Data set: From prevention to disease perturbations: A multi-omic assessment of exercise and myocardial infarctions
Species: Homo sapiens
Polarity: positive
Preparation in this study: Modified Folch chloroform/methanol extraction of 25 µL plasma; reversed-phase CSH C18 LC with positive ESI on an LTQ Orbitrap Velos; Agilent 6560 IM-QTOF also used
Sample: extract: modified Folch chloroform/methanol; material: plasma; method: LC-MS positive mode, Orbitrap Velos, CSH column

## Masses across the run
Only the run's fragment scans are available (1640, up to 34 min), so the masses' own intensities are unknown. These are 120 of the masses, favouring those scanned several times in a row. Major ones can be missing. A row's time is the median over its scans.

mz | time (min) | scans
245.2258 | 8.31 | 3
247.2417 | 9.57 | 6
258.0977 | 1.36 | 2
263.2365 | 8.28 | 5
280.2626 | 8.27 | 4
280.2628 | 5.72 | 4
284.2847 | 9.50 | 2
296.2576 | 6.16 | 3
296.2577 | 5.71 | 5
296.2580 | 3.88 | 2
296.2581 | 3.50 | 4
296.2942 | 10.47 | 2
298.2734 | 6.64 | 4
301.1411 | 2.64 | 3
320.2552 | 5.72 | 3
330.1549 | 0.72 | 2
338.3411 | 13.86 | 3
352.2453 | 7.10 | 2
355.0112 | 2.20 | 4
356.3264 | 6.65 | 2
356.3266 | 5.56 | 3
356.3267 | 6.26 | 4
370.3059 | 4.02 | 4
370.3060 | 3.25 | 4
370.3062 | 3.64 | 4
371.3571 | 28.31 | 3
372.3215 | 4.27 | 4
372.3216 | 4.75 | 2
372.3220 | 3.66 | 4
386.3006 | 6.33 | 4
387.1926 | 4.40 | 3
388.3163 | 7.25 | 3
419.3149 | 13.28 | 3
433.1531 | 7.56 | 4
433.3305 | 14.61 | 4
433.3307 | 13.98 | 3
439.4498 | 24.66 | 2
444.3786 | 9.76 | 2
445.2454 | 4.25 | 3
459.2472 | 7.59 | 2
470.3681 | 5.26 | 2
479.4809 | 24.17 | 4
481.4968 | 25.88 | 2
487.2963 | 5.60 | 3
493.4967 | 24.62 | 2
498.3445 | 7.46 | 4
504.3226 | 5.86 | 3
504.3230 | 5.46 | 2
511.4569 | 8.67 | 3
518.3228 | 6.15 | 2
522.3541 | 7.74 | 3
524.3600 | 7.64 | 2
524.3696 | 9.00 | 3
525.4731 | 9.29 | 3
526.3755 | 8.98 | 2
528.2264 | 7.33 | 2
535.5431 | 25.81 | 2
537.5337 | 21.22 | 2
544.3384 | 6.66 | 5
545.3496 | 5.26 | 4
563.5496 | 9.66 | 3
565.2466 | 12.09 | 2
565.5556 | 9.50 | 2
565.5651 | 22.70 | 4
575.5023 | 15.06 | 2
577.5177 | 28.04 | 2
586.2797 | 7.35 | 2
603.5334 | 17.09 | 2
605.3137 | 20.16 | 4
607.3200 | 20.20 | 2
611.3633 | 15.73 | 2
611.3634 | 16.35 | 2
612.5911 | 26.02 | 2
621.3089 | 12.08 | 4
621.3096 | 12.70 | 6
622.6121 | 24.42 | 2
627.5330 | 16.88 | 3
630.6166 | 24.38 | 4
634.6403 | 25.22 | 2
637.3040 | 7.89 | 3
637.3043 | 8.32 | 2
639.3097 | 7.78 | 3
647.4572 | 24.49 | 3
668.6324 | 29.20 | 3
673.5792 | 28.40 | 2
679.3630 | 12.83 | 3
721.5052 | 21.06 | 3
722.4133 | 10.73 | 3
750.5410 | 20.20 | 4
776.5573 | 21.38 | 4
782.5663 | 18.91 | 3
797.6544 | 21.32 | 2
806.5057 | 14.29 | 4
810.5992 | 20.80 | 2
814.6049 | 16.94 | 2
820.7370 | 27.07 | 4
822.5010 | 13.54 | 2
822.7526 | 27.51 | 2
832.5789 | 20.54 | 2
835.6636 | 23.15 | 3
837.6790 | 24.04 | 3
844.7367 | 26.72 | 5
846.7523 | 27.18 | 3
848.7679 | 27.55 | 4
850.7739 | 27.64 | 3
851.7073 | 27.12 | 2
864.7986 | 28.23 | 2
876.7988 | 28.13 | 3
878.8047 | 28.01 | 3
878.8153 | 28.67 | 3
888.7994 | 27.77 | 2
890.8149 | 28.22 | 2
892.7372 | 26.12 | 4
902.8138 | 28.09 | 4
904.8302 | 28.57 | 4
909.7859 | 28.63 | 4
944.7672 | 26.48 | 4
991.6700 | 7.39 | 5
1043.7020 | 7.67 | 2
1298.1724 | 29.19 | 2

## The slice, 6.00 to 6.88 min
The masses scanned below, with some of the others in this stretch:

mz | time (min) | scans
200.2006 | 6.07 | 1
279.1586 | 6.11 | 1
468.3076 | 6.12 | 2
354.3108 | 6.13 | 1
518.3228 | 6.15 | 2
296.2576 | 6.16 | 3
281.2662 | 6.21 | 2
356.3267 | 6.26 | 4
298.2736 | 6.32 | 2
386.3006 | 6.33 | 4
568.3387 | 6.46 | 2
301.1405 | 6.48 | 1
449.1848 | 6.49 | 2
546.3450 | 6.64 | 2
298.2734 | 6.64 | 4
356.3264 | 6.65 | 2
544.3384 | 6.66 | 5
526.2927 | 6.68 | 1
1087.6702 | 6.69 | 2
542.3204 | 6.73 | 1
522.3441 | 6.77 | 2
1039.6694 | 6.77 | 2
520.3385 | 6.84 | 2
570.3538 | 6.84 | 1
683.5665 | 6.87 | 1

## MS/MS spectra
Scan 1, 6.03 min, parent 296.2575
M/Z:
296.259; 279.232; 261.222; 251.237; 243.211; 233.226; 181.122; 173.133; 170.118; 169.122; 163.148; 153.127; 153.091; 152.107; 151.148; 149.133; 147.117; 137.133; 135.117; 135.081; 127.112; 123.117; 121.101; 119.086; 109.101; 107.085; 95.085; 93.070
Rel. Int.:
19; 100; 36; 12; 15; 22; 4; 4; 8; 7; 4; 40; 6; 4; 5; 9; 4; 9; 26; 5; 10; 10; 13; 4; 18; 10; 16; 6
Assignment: The ion is C18H34NO2+. (p = 1.00).
Fragment ions:
- 93.070: C7H9+
- 95.085: C7H11+
- 107.085: C8H11+
- 109.101: C8H13+
- 119.086: C9H11+
- 121.101: C9H13+
- 123.117: C9H15+
- 127.112: C8H15O+
- 135.081: C9H11O+
- 135.117: C10H15+
- 137.133: C10H17+
- 147.117: C11H15+
- 149.133: C11H17+
- 151.148: C11H19+
- 152.107: C9H14NO+
- 153.091: C9H13O2+
- 153.127: C10H17O+
- 163.148: C12H19+
- 169.122: C10H17O2+
- 170.118: C9H16NO2+
- 181.122: C11H17O2+
- 233.226: C17H29+ (loss of CH5NO2)
- 243.211: C18H27+ (loss of 2 H2O + NH3)
- 251.237: C17H31O+ (loss of CH3NO)
- 261.222: C18H29O+ (loss of H2O + NH3)
- 279.232: C18H31O2+ (loss of NH3)
- 296.259: precursor

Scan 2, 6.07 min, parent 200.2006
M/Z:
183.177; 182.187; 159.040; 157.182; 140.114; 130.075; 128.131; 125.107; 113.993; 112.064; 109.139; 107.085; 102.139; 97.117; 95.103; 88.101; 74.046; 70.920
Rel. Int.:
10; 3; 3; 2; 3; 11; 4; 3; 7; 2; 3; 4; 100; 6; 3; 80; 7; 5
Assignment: Best ion formula, uncertain: C12H26NO+. Much of the strong signal is not assigned to this ion.

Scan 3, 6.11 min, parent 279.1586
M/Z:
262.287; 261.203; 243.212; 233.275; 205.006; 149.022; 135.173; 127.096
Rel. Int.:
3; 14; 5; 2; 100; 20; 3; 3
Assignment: The ion is C16H23O4+. A better scan would help confirm this. Much of the strong signal is not assigned to this ion.

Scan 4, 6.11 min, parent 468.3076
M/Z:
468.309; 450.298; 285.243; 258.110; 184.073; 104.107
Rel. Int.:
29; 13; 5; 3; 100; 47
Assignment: Level 3: LPC 14:0 | C22H46NO7P | [M+H]+.
Fragment ions:
- 104.107: C5H14NO+
- 184.073: C5H15NO4P+
- 285.243: C17H33O3+
- 450.298: C22H45NO6P+ (loss of H2O)
- 468.309: precursor

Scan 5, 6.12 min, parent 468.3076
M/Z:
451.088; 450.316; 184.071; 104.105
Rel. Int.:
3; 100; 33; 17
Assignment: The ion is C22H47NO7P+. Much of the strong signal is not assigned to this ion.

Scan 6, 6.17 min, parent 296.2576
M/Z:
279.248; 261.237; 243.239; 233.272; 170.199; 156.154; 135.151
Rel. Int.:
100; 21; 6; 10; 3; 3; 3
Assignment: The ion is C18H34NO2+. A better scan would help confirm this. Much of the strong signal is not assigned to this ion.

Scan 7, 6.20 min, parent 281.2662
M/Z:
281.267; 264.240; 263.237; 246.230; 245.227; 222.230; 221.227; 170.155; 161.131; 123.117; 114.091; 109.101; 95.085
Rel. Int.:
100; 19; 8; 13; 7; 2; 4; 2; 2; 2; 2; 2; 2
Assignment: The ion is C18H34NO+. What was isolated is the M+1 isotope of that ion.

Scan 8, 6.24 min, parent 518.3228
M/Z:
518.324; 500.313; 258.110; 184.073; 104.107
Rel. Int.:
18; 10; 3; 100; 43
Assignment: Fragments are those of a lysophosphatidylcholine. Mass fits LPC 18:3, C26H48NO7P, as [M+H]+.
Fragment ions:
- 104.107: C5H14NO+
- 184.073: C5H15NO4P+
- 500.313: C26H47NO6P+ (loss of H2O)
- 518.324: precursor

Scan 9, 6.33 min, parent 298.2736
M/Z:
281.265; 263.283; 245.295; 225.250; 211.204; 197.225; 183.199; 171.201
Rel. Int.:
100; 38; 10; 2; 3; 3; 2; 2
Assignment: Best ion formula, uncertain: C18H36NO2+. A better scan would help confirm this. Much of the strong signal is not assigned to this ion.

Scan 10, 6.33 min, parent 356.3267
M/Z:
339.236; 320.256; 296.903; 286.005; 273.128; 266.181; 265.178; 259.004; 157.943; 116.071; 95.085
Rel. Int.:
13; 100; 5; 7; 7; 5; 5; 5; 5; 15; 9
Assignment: Small ions: 116.071 C5H10NO2+, 95.085 C7H11+.

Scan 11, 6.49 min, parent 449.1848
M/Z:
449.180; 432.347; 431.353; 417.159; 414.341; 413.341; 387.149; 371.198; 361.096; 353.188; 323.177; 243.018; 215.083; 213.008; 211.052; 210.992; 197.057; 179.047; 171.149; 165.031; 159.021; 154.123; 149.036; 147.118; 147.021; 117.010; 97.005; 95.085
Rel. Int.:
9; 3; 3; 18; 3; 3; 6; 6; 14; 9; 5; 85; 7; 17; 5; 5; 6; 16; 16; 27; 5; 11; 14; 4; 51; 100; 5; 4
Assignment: Best ion formula, uncertain: C20H35O7P2+. (p = 0.58).
Fragment ions:
- 97.005: CH6O3P+
- 147.021: C5H8O3P+
- 149.036: C5H10O3P+
- 159.021: C6H8O3P+
- 165.031: C5H10O4P+
- 179.047: C6H12O4P+
- 210.992: C5H9O5P2+
- 211.052: C10H12O3P+
- 213.008: C5H11O5P2+
- 215.083: C10H16O3P+
- 243.018: C6H13O6P2+
- 323.177: C18H28O3P+
- 353.188: C19H30O4P+ (loss of CH5O3P)
- 361.096: C15H23O6P2+ (loss of C5H12O)
- 387.149: C18H29O5P2+ (loss of C2H6O2)
- 417.159: C19H31O6P2+ (loss of CH4O)
- 449.180: precursor

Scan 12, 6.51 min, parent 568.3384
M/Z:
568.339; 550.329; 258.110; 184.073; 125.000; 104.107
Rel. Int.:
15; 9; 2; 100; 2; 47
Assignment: [M+H]+ of LPC 22:6, C30H50NO7P (rule-based lipid annotation). The chain is known only by its carbons and double bonds.
Fragment ions:
- 104.107: C5H14NO+
- 184.073: C5H15NO4P+
- 550.329: C30H49NO6P+ (loss of H2O)
- 568.339: precursor

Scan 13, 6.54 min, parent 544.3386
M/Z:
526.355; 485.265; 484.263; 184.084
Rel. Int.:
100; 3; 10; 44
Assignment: The ion is C28H51NO7P+. A better scan would help confirm this. Much of the strong signal is not assigned to this ion.

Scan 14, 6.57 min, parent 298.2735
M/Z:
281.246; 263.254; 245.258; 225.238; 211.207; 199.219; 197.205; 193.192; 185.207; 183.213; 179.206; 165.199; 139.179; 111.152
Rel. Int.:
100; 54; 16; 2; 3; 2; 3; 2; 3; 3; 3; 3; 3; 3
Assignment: Best ion formula, uncertain: C18H36NO2+.

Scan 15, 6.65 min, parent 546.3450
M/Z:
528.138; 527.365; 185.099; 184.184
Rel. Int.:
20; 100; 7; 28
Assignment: Best ion formula, uncertain: C28H51NO7P+. What was isolated is the M+2 isotope of that ion.

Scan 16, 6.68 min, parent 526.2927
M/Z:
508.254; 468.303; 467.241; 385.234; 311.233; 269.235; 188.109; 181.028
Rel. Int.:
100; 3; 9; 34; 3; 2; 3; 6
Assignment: Best ion formula, uncertain: C27H45NO7P+. A better scan would help confirm this.

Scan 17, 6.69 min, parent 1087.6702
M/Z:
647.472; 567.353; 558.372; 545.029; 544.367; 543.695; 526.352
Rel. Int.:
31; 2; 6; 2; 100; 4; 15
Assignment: The ion is C56H101N2O14P2+. A better scan would help confirm this. Much of the strong signal is not assigned to this ion.

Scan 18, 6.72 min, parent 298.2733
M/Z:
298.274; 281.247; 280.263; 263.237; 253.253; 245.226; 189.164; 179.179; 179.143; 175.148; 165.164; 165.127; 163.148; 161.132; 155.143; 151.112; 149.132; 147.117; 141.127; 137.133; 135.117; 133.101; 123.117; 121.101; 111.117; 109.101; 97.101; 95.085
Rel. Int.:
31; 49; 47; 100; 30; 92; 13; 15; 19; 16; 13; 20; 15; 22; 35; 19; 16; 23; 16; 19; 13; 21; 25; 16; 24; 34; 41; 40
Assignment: The ion is C18H36NO2+. (p = 1.00). Class: Fatty Acyls.
Fragment ions:
- 95.085: C7H11+
- 97.101: C7H13+
- 109.101: C8H13+
- 111.117: C8H15+
- 121.101: C9H13+
- 123.117: C9H15+
- 133.101: C10H13+
- 135.117: C10H15+
- 137.133: C10H17+
- 141.127: C9H17O+
- 147.117: C11H15+
- 149.132: C11H17+
- 151.112: C10H15O+
- 155.143: C10H19O+
- 161.132: C12H17+
- 163.148: C12H19+
- 165.164: C12H21+
- 179.179: C13H23+
- 245.226: C18H29+ (loss of 2 H2O + NH3)
- 253.253: C17H33O+ (loss of CH3NO)
- 263.237: C18H31O+ (loss of H2O + NH3)
- 280.263: C18H34NO+ (loss of H2O)
- 281.247: C18H33O2+ (loss of NH3)
- 298.274: precursor

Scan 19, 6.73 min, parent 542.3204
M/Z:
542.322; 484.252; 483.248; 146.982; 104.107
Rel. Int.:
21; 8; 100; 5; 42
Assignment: Ion C26H50NNaO7P+, likely [M+Na]+ of C26H50NO7P; structure open. (p = 0.98). Class: Glycerophospholipids.
Fragment ions:
- 104.107: C5H14NO+
- 146.982: C2H5NaO4P+
- 483.248: C23H41NaO7P+ (loss of C3H9N)
- 542.322: precursor

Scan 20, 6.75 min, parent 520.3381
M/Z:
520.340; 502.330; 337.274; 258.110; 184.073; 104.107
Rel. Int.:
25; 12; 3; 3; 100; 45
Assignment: LPC 18:2, C26H50NO7P, [M+H]+; lysophosphatidylcholine by its class-specific fragments.
Fragment ions:
- 104.107: C5H14NO+
- 184.073: C5H15NO4P+
- 502.330: C26H49NO6P+ (loss of H2O)
- 520.340: precursor

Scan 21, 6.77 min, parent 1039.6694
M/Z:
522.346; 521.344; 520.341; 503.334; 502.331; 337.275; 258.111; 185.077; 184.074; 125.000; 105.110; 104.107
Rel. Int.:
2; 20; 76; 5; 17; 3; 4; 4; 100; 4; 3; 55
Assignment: Comes out with scan 20, and the two masses fit one molecule, C26H50NO7P, as [M+H]+ there and [2M+H]+ here. So this ion is probably C52H101N2O14P2+.
Fragment ions:
- 104.107: C5H14NO+
- 184.074: C5H15NO4P+
- 502.331: C33H44NO3+

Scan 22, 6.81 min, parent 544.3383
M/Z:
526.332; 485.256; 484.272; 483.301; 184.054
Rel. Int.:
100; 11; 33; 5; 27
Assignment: Best ion formula, uncertain: C28H51NO7P+. A better scan would help confirm this.

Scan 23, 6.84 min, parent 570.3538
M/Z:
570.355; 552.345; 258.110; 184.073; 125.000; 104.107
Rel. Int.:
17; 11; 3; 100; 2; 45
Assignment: [M+H]+ of LPC 22:5, C30H52NO7P (rule-based lipid annotation). Double-bond position and branching are not determined.
Fragment ions:
- 104.107: C5H14NO+
- 184.073: C5H15NO4P+
- 552.345: C30H51NO6P+ (loss of H2O)
- 570.355: precursor

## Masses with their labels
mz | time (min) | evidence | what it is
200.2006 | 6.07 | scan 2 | tentatively C12H26NO+ (the spectrum may be mixed)
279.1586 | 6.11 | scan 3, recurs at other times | probably C16H23O4+ (the spectrum may be mixed) (perhaps background, or a peak's tail)
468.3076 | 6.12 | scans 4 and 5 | LPC 14:0, C22H46NO7P [M+H]+
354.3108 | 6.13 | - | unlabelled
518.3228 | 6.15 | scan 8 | LPC 18:3, C26H48NO7P [M+H]+
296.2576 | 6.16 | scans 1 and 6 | C18H34NO2+
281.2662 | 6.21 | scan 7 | perhaps an isotope peak of C18H34NO+
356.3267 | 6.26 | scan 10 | unlabelled
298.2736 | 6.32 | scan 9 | tentatively C18H36NO2+ (the spectrum may be mixed)
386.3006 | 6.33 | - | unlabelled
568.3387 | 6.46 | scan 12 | LPC 22:6, C30H50NO7P [M+H]+
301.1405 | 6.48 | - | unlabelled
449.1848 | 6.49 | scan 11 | tentatively C20H35O7P2+
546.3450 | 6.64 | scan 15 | perhaps an isotope peak of C28H51NO7P+
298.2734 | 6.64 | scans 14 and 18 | tentatively C18H36NO2+
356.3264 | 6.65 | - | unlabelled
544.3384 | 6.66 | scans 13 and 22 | probably C28H51NO7P+ (the spectrum may be mixed)
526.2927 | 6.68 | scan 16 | tentatively C27H45NO7P+
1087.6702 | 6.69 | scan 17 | probably C56H101N2O14P2+ (the spectrum may be mixed)
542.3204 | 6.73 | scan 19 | probably C26H50NO7P [M+Na]+
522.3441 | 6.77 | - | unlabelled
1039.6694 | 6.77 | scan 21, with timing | probably [2M+H]+ of the molecule that gives 520.3385 (LPC 18:2)
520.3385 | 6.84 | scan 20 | LPC 18:2, C26H50NO7P [M+H]+
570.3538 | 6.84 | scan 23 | LPC 22:5, C30H52NO7P [M+H]+
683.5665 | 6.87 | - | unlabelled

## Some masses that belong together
- At 6.84 min, 2 masses probably come from one molecule, LPC 18:2 (C26H50NO7P): 520.3385 [M+H]+ and 1039.6694 [2M+H]+.